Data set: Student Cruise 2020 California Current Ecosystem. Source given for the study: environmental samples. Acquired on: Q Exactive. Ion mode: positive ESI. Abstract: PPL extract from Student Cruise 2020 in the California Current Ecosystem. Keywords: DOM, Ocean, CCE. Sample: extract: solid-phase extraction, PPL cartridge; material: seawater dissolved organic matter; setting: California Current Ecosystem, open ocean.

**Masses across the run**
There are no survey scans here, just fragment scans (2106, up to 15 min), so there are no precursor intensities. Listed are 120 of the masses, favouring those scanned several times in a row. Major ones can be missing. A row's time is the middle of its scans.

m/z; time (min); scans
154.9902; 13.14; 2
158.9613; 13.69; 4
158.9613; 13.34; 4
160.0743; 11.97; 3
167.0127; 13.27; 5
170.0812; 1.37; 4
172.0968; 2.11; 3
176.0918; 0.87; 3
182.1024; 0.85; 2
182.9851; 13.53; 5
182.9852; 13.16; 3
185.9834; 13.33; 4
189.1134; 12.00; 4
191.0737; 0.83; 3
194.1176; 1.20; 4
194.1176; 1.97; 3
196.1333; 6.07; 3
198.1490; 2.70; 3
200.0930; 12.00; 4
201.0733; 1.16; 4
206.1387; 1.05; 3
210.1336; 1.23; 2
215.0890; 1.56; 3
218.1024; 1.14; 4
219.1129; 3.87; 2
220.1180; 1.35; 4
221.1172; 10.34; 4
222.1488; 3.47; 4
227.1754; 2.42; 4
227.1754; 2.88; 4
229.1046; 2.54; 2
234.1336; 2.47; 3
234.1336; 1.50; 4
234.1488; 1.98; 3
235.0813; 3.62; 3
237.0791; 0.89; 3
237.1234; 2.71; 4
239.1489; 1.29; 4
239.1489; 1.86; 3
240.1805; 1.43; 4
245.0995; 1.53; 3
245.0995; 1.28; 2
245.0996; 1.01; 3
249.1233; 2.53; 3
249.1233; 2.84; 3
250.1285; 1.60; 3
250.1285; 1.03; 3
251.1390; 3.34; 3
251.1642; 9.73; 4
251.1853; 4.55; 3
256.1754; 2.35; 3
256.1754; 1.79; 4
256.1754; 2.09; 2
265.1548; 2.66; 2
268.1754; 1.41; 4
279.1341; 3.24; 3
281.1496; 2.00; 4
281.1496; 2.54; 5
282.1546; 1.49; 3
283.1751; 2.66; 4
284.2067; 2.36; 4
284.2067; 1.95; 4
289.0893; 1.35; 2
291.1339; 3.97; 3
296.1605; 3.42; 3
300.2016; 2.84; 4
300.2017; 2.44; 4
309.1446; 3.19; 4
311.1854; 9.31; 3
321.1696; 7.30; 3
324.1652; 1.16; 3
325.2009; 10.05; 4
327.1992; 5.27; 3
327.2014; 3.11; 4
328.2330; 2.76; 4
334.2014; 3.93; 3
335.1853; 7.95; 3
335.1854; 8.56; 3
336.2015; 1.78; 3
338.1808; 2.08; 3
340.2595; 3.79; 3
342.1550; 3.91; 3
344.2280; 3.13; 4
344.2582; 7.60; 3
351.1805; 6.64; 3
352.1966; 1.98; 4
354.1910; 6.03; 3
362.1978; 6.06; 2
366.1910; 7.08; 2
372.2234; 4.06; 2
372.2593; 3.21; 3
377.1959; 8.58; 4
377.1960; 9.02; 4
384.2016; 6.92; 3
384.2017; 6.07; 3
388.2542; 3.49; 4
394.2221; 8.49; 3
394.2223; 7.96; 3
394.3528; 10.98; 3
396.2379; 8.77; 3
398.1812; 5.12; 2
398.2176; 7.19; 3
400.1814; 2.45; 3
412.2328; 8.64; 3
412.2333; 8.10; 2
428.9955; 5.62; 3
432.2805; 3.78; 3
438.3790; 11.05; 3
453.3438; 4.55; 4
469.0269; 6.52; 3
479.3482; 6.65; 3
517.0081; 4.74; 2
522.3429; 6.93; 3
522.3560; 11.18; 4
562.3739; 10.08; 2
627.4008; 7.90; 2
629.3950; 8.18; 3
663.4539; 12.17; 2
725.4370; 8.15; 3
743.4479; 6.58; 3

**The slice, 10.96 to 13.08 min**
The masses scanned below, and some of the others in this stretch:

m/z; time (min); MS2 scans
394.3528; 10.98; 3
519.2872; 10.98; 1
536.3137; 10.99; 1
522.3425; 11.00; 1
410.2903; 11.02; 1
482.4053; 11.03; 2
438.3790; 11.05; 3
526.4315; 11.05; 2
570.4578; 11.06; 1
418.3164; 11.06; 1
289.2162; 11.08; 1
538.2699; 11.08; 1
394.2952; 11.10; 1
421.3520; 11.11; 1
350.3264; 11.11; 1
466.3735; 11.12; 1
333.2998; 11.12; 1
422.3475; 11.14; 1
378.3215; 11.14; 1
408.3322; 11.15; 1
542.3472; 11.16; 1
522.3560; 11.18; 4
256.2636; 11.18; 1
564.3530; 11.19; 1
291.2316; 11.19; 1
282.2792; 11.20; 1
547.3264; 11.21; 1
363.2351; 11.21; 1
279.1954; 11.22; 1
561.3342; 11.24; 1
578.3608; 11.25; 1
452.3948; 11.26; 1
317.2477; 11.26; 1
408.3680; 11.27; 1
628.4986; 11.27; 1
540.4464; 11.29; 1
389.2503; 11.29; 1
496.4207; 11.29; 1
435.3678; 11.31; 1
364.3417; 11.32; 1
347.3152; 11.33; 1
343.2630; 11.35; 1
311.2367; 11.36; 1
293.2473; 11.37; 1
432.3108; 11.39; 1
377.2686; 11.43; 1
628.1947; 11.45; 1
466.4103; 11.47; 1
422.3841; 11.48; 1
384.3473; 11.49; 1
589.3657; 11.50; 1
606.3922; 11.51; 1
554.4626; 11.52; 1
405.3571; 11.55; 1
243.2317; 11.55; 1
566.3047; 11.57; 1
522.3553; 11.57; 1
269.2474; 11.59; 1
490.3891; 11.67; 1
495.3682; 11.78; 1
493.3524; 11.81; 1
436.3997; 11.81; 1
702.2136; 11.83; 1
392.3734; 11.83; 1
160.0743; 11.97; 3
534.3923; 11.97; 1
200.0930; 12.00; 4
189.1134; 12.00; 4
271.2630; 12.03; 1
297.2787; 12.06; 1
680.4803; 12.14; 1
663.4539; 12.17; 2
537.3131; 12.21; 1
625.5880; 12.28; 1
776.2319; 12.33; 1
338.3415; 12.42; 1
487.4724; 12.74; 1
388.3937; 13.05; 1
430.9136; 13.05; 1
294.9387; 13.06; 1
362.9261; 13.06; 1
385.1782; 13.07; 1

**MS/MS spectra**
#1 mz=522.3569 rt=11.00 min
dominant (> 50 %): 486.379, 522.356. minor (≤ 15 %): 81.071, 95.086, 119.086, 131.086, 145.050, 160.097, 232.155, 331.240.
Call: By mass alone: 160.097 C7H14NO3+, 145.050 C6H9O4+, 131.086 C10H11+, 119.086 C9H11+, 95.086 C7H11+, 81.071 C6H9+.

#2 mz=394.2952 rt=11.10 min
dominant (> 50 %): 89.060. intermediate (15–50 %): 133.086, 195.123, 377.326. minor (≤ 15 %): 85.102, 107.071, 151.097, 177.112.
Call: By mass alone: 107.071 C4H11O3+, 89.060 C4H9O2+, 85.102 C6H13+.

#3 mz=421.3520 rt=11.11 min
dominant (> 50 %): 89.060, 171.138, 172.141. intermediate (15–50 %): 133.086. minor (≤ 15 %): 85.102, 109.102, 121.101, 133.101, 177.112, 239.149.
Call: Ion C23H49O6+, likely [M+H]+ of C23H48O6; structure open. Estimated probability 0.75.
Ranked candidates for C23H48O6 [M+H]+: 2-[2-[2-[2-(2-tridecoxyethoxy)ethoxy]ethoxy]ethoxy]ethanol, CCCCCCCCCCCCCOCCOCCOCCOCCOCCO: 26%; none of these: 74%
Peaks: 85.102 C6H13+; 109.102 C8H13+; 121.101 C9H13+; 171.138 C10H19O2+; 239.149 C10H23O6+

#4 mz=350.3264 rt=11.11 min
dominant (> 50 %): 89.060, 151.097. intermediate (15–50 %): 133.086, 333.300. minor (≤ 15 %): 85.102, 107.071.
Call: Tentatively 2-[2-(2-tridecoxyethoxy)ethoxy]ethanol, CCCCCCCCCCCCCOCCOCCOCCO or a related isomer (C19H40O4, [M+NH4]+). Estimated probability 0.58. Class: Organooxygen compounds.
Peaks: 85.102 C6H13+; 107.071 C4H11O3+; 151.097 C6H15O4+; 333.300 C19H41O4+

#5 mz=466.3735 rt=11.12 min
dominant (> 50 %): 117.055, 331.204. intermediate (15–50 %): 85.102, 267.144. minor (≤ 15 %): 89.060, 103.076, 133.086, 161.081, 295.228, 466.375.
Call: Tentatively CCCCCCCCCCCCCOCCOCCOCCOCCOCC(=O)OC or a related isomer (C24H48O7, [M+NH4]+). Estimated probability 0.58. Class: Carboxylic acids and derivatives.
Peaks: 85.102 C6H13+; 103.076 C5H11O2+; 117.055 C5H9O3+; 161.081 C7H13O4+; 267.144 C11H23O7+; 466.375 C24H52NO7+ precursor

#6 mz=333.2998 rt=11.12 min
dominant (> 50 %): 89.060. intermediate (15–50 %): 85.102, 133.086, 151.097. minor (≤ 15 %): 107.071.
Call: Comes out with scan 4, and together they fit one molecule, C19H40O4, as [M+NH4]+ there and [M+H]+ here. The ion is then C19H41O4+.
Peaks: 85.102 C6H13+; 107.071 C4H11O3+; 151.097 C6H15O4+

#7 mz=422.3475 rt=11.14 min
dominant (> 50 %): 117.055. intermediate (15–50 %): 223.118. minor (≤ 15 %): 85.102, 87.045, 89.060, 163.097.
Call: Tentatively methyl 2-[2-[2-(2-tridecoxyethoxy)ethoxy]ethoxy]acetate, CCCCCCCCCCCCCOCCOCCOCCOCC(=O)OC or a related isomer (C22H44O6, [M+NH4]+). Estimated probability 0.62. Class: Carboxylic acids and derivatives.
Peaks: 85.102 C6H13+; 87.045 C4H7O2+; 117.055 C5H9O3+; 163.097 C7H15O4+; 223.118 C9H19O6+

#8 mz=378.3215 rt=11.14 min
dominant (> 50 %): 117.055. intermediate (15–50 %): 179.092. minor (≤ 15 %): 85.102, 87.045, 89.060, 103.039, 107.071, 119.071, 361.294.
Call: Tentatively methyl 2-[2-(2-tridecoxyethoxy)ethoxy]acetate, CCCCCCCCCCCCCOCCOCCOCC(=O)OC or a related isomer (C20H40O5, [M+NH4]+). Estimated probability 0.54.
Peaks: 85.102 C6H13+; 87.045 C4H7O2+; 107.071 C4H11O3+; 117.055 C5H9O3+; 179.092 C7H15O5+

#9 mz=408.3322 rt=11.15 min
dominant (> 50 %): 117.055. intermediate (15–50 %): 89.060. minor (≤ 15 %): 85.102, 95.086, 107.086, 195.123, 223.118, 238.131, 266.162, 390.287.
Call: Tentatively methyl 2-[2-[2-(2-dodecoxyethoxy)ethoxy]ethoxy]acetate, CCCCCCCCCCCCOCCOCCOCCOCC(=O)OC or a related isomer (C21H42O6, [M+NH4]+). Estimated probability 0.69.
Peaks: 85.102 C6H13+; 95.086 C7H11+; 107.086 C8H11+; 117.055 C5H9O3+; 195.123 C8H19O5+; 223.118 C9H19O6+

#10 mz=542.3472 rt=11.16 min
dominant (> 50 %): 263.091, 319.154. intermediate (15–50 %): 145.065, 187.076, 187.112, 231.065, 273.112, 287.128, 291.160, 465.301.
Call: Ion C32H48NO6+, likely [M+NH4]+ of C32H44O6; structure open. Estimated probability 0.99.
Peaks: 145.065 C10H9O+; 187.076 C12H11O2+; 187.112 C13H15O+; 231.065 C13H11O4+; 263.091 C14H15O5+; 273.112 C16H17O4+; 287.128 C17H19O4+; 291.160 C17H23O4+; 319.154 C18H23O5+; 465.301 C30H41O4+

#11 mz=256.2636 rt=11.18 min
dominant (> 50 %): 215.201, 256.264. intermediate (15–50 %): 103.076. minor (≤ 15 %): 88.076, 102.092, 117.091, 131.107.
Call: Tentative composition C16H34NO+. Some main peaks are unassigned, so the spectrum may be mixed.

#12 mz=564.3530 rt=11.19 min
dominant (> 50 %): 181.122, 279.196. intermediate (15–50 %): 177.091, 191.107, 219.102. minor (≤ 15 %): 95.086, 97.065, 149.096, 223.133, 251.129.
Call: Ion C31H50NO8+, likely [M+NH4]+ of C31H46O8; structure open. Estimated probability 0.71.
Peaks: 95.086 C7H11+; 97.065 C6H9O+; 149.096 C10H13O+; 177.091 C11H13O2+; 181.122 C11H17O2+; 191.107 C12H15O2+; 219.102 C13H15O3+; 223.133 C13H19O3+; 251.129 C14H19O4+; 279.196 C17H27O3+

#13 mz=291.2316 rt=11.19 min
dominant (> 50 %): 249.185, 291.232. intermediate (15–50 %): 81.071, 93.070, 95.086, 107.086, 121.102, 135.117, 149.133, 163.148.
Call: The ion is C19H31O2+. Estimated probability 1.00.
Peaks: 81.071 C6H9+; 93.070 C7H9+; 95.086 C7H11+; 107.086 C8H11+; 121.102 C9H13+; 135.117 C10H15+; 149.133 C11H17+; 163.148 C12H19+; 249.185 C16H25O2+; 291.232 C19H31O2+ precursor

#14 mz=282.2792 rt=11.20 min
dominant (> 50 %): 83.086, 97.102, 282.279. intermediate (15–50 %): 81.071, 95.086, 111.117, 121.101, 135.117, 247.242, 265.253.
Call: A weak lead: FA 18:1 amide, C18H35NO, [M+H]+. Estimated probability 0.52.
Peaks: 81.071 C6H9+; 83.086 C6H11+; 95.086 C7H11+; 97.102 C7H13+; 111.117 C8H15+; 121.101 C9H13+; 135.117 C10H15+; 247.242 C18H31+; 265.253 C18H33O+; 282.279 C18H36NO+ precursor

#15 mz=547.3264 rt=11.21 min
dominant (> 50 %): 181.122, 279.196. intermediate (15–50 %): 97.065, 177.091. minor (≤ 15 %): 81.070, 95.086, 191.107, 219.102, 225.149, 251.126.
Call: Appears at about the same time as scan 12, and the two masses fit one molecule, C31H46O8, as [M+NH4]+ there and [M+H]+ here. That would make the ion C31H47O8+.
Peaks: 81.070 C6H9+; 95.086 C7H11+; 97.065 C6H9O+; 177.091 C11H13O2+; 181.122 C11H17O2+; 191.107 C12H15O2+; 219.102 C13H15O3+; 225.149 C13H21O3+; 279.196 C17H27O3+

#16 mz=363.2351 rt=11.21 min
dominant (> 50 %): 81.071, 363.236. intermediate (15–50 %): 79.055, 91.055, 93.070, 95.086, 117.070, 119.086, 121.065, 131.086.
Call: By mass alone: 131.086 C10H11+, 121.065 C8H9O+, 119.086 C9H11+, 117.070 C9H9+, 95.086 C7H11+, 93.070 C7H9+.

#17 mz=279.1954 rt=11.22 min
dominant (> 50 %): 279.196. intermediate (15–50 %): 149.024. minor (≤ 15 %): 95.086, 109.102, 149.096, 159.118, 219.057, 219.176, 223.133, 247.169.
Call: Ion C17H27O3+, likely [M+H]+ of C17H26O3; structure open.

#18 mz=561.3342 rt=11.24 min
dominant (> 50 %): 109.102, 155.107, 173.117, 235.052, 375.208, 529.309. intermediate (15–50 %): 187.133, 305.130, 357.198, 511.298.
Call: Mass differences fit CH4O to 529.309. By mass alone: 173.117 C9H17O3+, 155.107 C9H15O2+, 109.102 C8H13+.

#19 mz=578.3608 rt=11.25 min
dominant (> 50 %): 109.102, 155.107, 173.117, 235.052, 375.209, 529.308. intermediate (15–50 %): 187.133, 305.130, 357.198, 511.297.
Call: By mass alone: 173.117 C9H17O3+, 155.107 C9H15O2+, 109.102 C8H13+.

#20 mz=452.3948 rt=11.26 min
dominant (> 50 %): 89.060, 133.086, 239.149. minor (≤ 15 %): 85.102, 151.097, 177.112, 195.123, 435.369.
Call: Likely CCCCCCCCCCCCCCOCCOCCOCCOCCOCCO or a close isomer (C24H50O6, [M+NH4]+). Estimated probability 0.74.
Peaks: 85.102 C6H13+; 151.097 C6H15O4+; 195.123 C8H19O5+; 239.149 C10H23O6+; 435.369 C24H51O6+

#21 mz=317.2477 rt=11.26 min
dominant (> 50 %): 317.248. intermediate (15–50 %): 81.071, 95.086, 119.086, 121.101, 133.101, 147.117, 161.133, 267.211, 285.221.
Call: The ion is C21H33O2+. Estimated probability 1.00.
Peaks: 81.071 C6H9+; 95.086 C7H11+; 119.086 C9H11+; 121.101 C9H13+; 147.117 C11H15+; 161.133 C12H17+; 267.211 C20H27+; 285.221 C20H29O+; 317.248 C21H33O2+ precursor

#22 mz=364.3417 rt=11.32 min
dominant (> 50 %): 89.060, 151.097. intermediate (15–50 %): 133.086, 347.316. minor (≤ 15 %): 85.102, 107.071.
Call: Tentatively 2-[2-(2-tetradecoxyethoxy)ethoxy]ethanol, CCCCCCCCCCCCCCOCCOCCOCCO or a related isomer (C20H42O4, [M+NH4]+). Estimated probability 0.61.
Peaks: 85.102 C6H13+; 107.071 C4H11O3+; 151.097 C6H15O4+; 347.316 C20H43O4+

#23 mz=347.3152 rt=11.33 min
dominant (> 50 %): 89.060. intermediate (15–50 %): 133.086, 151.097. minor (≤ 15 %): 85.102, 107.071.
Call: Comes out with scan 22, and the two masses fit one molecule, C20H42O4, as [M+NH4]+ there and [M+H]+ here. So this ion is probably C20H43O4+.
Peaks: 85.102 C6H13+; 107.071 C4H11O3+; 151.097 C6H15O4+

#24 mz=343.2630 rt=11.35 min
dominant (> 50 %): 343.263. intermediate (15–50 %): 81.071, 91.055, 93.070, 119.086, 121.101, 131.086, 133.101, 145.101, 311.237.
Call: The ion is C23H35O2+. Estimated probability 1.00.
Peaks: 81.071 C6H9+; 91.055 C7H7+; 93.070 C7H9+; 119.086 C9H11+; 121.101 C9H13+; 131.086 C10H11+; 145.101 C11H13+; 311.237 C22H31O+; 343.263 C23H35O2+ precursor

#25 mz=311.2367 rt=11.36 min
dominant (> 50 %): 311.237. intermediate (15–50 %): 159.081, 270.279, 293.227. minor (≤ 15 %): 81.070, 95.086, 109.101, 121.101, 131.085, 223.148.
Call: The ion is C22H31O+. Estimated probability 0.97.
Peaks: 81.070 C6H9+; 95.086 C7H11+; 109.101 C8H13+; 121.101 C9H13+; 131.085 C10H11+; 159.081 C11H11O+; 293.227 C22H29+; 311.237 C22H31O+ precursor

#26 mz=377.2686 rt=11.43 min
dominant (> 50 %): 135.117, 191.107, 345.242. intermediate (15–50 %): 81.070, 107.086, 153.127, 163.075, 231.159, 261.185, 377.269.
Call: The ion is C23H37O4+. Estimated probability 0.99.
Peaks: 81.070 C6H9+; 107.086 C8H11+; 135.117 C10H15+; 153.127 C10H17O+; 163.075 C10H11O2+; 191.107 C12H15O2+; 231.159 C12H23O4+; 261.185 C17H25O2+; 345.242 C22H33O3+; 377.269 C23H37O4+ precursor

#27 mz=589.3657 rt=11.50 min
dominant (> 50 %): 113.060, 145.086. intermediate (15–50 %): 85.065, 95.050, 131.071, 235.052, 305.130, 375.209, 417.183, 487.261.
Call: By mass alone: 145.086 C7H13O3+, 131.071 C6H11O3+, 113.060 C6H9O2+, 95.050 C6H7O+, 85.065 C5H9O+.

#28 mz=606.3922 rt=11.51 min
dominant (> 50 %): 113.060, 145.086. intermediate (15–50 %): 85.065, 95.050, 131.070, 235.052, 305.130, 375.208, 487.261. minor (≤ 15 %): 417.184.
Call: By mass alone: 145.086 C7H13O3+, 131.070 C6H11O3+, 113.060 C6H9O2+, 95.050 C6H7O+, 85.065 C5H9O+.

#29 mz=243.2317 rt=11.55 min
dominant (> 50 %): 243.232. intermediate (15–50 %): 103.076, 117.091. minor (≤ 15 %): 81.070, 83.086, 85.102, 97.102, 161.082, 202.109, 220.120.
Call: Ion C15H31O2+, likely [M+H]+ of C15H30O2; structure open. Estimated probability 0.98. Class: Fatty Acyls.
Ranked candidates for C15H30O2 [M+H]+: Methyl tetradecanoate, CCCCCCCCCCCCCC(=O)OC: 13%; none of these: 87%
Peaks: 81.070 C6H9+; 83.086 C6H11+; 85.102 C6H13+; 97.102 C7H13+; 103.076 C5H11O2+; 117.091 C6H13O2+; 243.232 C15H31O2+ precursor

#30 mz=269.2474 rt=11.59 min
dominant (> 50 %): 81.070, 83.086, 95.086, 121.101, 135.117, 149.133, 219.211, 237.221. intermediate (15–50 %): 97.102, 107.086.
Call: The ion is C17H33O2+. Estimated probability 1.00. Class: Fatty Acyls.
Ranked candidates for C17H34O3 [M+H-H2O]+: methyl 7-hydroxyhexadecanoate, CCCCCCCCCC(O)CCCCCC(=O)OC: 7%; methyl 10-hydroxyhexadecanoate, CCCCCCC(O)CCCCCCCCC(=O)OC: 7%; methyl 8-hydroxyhexadecanoate, CCCCCCCCC(O)CCCCCCC(=O)OC: 6%; methyl 6-hydroxyhexadecanoate, CCCCCCCCCCC(O)CCCCC(=O)OC: 5%; methyl 9-hydroxyhexadecanoate, CCCCCCCC(O)CCCCCCCC(=O)OC: 3%; none of these: 72%
Peaks: 81.070 C6H9+; 83.086 C6H11+; 95.086 C7H11+; 97.102 C7H13+; 107.086 C8H11+; 121.101 C9H13+; 135.117 C10H15+; 219.211 C16H27+; 237.221 C16H29O+

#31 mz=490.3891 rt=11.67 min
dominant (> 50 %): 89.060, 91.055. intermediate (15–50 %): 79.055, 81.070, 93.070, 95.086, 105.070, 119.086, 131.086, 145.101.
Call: Ion C30H52NO4+, likely [M+NH4]+ of C30H48O4; structure open. Estimated probability 0.98.
Ranked candidates for C30H48O4 [M+NH4]+: CCC=CCC=CCC=CCC=CCC=CCC=CCCC(=O)OCCOCCOCCCC (in silico): 19%; CCC=CCC=CCC=CCC=CCC=CCC=CCCC(=O)OC(CO)COCCCCC (in silico): 3%; none of these: 78%
Peaks: 79.055 C6H7+; 81.070 C6H9+; 91.055 C7H7+; 93.070 C7H9+; 95.086 C7H11+; 105.070 C8H9+; 119.086 C9H11+; 131.086 C10H11+; 145.101 C11H13+

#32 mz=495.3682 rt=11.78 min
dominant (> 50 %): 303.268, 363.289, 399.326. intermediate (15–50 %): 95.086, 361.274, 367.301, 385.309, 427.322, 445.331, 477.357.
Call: Ion C29H51O6+, likely [M+H]+ of C29H50O6; structure open. Estimated probability 0.95.
Peaks: 95.086 C7H11+; 361.274 C23H37O3+; 367.301 C26H39O+; 399.326 C27H43O2+; 427.322 C28H43O3+

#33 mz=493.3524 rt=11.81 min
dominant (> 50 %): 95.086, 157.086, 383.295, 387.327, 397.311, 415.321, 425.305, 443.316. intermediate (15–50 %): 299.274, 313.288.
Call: Ion C29H49O6+, likely [M+H]+ of C29H48O6; structure open. Estimated probability 0.87.
Peaks: 95.086 C7H11+; 157.086 C8H13O3+; 299.274 C22H35+; 383.295 C26H39O2+; 387.327 C26H43O2+; 397.311 C27H41O2+; 415.321 C27H43O3+; 425.305 C28H41O3+; 443.316 C28H43O4+

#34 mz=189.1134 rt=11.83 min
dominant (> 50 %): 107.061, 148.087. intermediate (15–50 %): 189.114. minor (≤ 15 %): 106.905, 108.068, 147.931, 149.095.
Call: The ion is C10H13N4+. Estimated probability 0.99.
Peaks: 107.061 C6H7N2+; 148.087 C8H10N3+; 189.114 C10H13N4+ precursor

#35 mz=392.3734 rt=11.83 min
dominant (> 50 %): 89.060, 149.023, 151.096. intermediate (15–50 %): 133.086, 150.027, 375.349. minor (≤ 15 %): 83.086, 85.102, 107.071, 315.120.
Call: Ion C22H50NO4+, likely [M+NH4]+ of C22H46O4; structure open. Estimated probability 0.92.
Ranked candidates for C22H46O4 [M+NH4]+: 2-[2-(2-hexadecoxyethoxy)ethoxy]ethanol, CCCCCCCCCCCCCCCCOCCOCCOCCO: 52%; 2-[2-[2-(2-hexyldecoxy)ethoxy]ethoxy]ethanol, CCCCCCCCC(CCCCCC)COCCOCCOCCO: 4%; CC(C)CCCCCCCCCCCCCOCCOCCOCCO (in silico): 3%; none of these: 41%
Peaks: 83.086 C6H11+; 85.102 C6H13+; 107.071 C4H11O3+; 151.096 C6H15O4+

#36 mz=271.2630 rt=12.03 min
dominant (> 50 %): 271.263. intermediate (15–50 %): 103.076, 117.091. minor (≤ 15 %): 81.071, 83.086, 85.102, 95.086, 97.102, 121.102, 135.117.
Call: Ion C17H35O2+, likely [M+H]+ of C17H34O2; structure open. Estimated probability 0.99. Class: Fatty Acyls.
Ranked candidates for C17H34O2 [M+H]+: Methyl hexadecanoate, CCCCCCCCCCCCCCCC(=O)OC: 19%; none of these: 81%
Peaks: 81.071 C6H9+; 83.086 C6H11+; 85.102 C6H13+; 95.086 C7H11+; 97.102 C7H13+; 103.076 C5H11O2+; 117.091 C6H13O2+; 121.102 C9H13+; 135.117 C10H15+; 271.263 C17H35O2+ precursor

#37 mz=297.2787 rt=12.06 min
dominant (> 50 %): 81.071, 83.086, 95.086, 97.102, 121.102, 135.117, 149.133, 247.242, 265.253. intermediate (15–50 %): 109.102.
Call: Ion C19H37O2+, likely [M+H]+ of C19H36O2; structure open. Estimated probability 0.84. Class: Fatty Acyls.
Peaks: 81.071 C6H9+; 83.086 C6H11+; 95.086 C7H11+; 97.102 C7H13+; 109.102 C8H13+; 121.102 C9H13+; 135.117 C10H15+; 149.133 C11H17+; 247.242 C18H31+; 265.253 C18H33O+

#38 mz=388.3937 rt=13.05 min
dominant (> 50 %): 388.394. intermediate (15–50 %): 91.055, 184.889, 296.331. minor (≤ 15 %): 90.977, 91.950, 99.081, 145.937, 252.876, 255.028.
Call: Tentatively N-Benzyldimethylstearyl ammonium, CCCCCCCCCCCCCCCCCC[N+](C)(C)Cc1ccccc1 or a related isomer (C27H50N, [M]+). This spectrum alone may not be enough to confirm it. Estimated probability 0.63.
Peaks: 91.055 C7H7+; 296.331 C20H42N+; 388.394 C27H50N+ precursor

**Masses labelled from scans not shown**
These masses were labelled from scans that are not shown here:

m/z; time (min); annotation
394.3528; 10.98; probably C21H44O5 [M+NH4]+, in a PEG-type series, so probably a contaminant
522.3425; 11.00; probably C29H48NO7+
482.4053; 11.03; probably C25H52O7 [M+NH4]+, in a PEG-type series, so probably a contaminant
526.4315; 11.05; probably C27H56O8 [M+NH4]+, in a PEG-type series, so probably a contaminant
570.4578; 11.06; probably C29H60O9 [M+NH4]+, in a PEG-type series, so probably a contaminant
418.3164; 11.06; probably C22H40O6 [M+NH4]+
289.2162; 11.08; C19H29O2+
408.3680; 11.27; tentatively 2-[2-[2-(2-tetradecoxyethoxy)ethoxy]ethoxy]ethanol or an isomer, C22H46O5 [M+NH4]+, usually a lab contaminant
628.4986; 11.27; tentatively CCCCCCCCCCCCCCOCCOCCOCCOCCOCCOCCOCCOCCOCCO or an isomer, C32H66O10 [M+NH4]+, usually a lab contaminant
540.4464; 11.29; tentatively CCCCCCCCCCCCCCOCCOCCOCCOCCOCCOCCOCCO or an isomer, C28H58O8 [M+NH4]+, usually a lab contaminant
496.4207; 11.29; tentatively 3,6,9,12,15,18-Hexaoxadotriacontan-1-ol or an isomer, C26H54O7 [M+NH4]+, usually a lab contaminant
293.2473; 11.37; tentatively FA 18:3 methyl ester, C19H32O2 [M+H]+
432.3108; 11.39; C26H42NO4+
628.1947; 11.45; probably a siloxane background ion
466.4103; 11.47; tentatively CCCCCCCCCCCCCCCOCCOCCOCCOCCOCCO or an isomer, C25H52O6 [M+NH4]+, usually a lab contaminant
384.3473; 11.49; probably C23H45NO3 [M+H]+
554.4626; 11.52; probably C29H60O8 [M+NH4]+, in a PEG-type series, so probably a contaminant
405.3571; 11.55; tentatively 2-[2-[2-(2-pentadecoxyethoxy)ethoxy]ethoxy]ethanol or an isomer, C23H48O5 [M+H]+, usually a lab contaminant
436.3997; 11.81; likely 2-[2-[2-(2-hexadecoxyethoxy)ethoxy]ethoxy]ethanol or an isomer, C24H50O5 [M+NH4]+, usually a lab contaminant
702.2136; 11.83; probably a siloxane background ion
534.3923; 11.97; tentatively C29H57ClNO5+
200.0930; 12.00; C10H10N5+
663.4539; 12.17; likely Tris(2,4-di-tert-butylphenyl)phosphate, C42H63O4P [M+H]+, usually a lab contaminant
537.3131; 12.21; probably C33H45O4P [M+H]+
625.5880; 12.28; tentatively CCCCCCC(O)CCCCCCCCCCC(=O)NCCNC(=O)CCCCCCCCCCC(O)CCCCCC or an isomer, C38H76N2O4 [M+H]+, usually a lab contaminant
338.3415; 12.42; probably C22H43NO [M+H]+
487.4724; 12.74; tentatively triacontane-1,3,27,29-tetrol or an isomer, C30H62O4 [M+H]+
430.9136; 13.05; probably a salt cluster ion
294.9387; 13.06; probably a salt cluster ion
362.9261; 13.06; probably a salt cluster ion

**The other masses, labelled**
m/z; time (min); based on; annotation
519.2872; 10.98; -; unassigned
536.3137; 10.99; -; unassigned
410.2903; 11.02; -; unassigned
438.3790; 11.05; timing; probably [M+NH4]+ of the molecule that gives 421.3520 (C23H48O6)
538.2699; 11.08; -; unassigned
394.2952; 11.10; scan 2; unassigned
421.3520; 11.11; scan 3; probably C23H48O6 [M+H]+
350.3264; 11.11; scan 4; tentatively 2-[2-(2-tridecoxyethoxy)ethoxy]ethanol or an isomer, C19H40O4 [M+NH4]+, usually a lab contaminant
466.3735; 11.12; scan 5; tentatively CCCCCCCCCCCCCOCCOCCOCCOCCOCC(=O)OC or an isomer, C24H48O7 [M+NH4]+, usually a lab contaminant
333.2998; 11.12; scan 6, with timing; probably [M+H]+ of the molecule that gives 350.3264 (tentatively 2-[2-(2-tridecoxyethoxy)ethoxy]ethanol or an isomer), usually a lab contaminant
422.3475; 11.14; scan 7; tentatively methyl 2-[2-[2-(2-tridecoxyethoxy)ethoxy]ethoxy]acetate or an isomer, C22H44O6 [M+NH4]+, usually a lab contaminant
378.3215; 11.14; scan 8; tentatively methyl 2-[2-(2-tridecoxyethoxy)ethoxy]acetate or an isomer, C20H40O5 [M+NH4]+, usually a lab contaminant
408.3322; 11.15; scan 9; tentatively methyl 2-[2-[2-(2-dodecoxyethoxy)ethoxy]ethoxy]acetate or an isomer, C21H42O6 [M+NH4]+, usually a lab contaminant
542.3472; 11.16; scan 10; probably C32H44O6 [M+NH4]+
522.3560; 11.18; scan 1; unassigned
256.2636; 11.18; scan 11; tentatively C16H34NO+ (the spectrum may be mixed)
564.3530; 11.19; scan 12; probably C31H46O8 [M+NH4]+
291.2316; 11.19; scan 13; C19H31O2+
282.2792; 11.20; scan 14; tentatively FA 18:1 amide, C18H35NO [M+H]+, usually a lab contaminant
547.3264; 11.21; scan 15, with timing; probably [M+H]+ of the molecule that gives 564.3530 (C31H46O8)
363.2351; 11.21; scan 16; unassigned
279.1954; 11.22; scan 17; probably C17H26O3 [M+H]+
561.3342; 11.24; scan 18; unassigned
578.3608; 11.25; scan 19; unassigned
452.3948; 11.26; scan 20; likely CCCCCCCCCCCCCCOCCOCCOCCOCCOCCO or an isomer, C24H50O6 [M+NH4]+, usually a lab contaminant
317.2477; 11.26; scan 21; C21H33O2+
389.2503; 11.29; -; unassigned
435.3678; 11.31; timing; probably [M+H]+ of the molecule that gives 452.3948 (likely CCCCCCCCCCCCCCOCCOCCOCCOCCOCCO or an isomer), usually a lab contaminant
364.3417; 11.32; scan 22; tentatively 2-[2-(2-tetradecoxyethoxy)ethoxy]ethanol or an isomer, C20H42O4 [M+NH4]+, usually a lab contaminant
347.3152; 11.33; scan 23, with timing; probably [M+H]+ of the molecule that gives 364.3417 (tentatively 2-[2-(2-tetradecoxyethoxy)ethoxy]ethanol or an isomer), usually a lab contaminant
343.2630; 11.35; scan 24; C23H35O2+
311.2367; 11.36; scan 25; C22H31O+
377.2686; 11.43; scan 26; C23H37O4+
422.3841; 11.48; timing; probably [M+NH4]+ of the molecule that gives 405.3571 (C23H48O5), usually a lab contaminant
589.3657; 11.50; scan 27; unassigned
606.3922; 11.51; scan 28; unassigned
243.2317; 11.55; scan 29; probably C15H30O2 [M+H]+
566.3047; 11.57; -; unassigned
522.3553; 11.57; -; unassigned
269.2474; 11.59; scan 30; C17H33O2+
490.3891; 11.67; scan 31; probably C30H48O4 [M+NH4]+
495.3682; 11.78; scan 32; probably C29H50O6 [M+H]+
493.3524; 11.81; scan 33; probably C29H48O6 [M+H]+
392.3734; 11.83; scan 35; probably C22H46O4 [M+NH4]+
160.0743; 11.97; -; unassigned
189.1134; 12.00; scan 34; C10H13N4+
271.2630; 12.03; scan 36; probably C17H34O2 [M+H]+
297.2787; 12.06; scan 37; probably C19H36O2 [M+H]+
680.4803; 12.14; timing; probably [M+NH4]+ of the molecule that gives 663.4539 (likely Tris(2,4-di-tert-butylphenyl)phosphate), usually a lab contaminant
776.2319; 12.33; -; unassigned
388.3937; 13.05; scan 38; tentatively N-Benzyldimethylstearyl ammonium or an isomer, C27H50N [M]+, usually a lab contaminant
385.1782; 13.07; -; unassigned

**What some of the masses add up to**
- At 11.11 min, 2 masses probably come from one molecule, C23H48O6: 421.3520 [M+H]+ and 438.3790 [M+NH4]+.
- At 11.11 min, 2 masses probably come from one molecule, tentatively 2-[2-(2-tridecoxyethoxy)ethoxy]ethanol or an isomer (C19H40O4), usually a lab contaminant: 350.3264 [M+NH4]+ and 333.2998 [M+H]+.
- At 11.19 min, 2 masses probably come from one molecule, C31H46O8: 564.3530 [M+NH4]+ and 547.3264 [M+H]+.
- At 11.26 min, 2 masses probably come from one molecule, likely CCCCCCCCCCCCCCOCCOCCOCCOCCOCCO or an isomer (C24H50O6), usually a lab contaminant: 452.3948 [M+NH4]+ and 435.3678 [M+H]+.
- At 11.32 min, 2 masses probably come from one molecule, tentatively 2-[2-(2-tetradecoxyethoxy)ethoxy]ethanol or an isomer (C20H42O4), usually a lab contaminant: 364.3417 [M+NH4]+ and 347.3152 [M+H]+.
- At 11.55 min, 2 masses probably come from one molecule, tentatively 2-[2-[2-(2-pentadecoxyethoxy)ethoxy]ethoxy]ethanol or an isomer (C23H48O5), usually a lab contaminant: 405.3571 [M+H]+ and 422.3841 [M+NH4]+.
- At 12.17 min, 2 masses probably come from one molecule, likely Tris(2,4-di-tert-butylphenyl)phosphate (C42H63O4P), usually a lab contaminant: 663.4539 [M+H]+ and 680.4803 [M+NH4]+.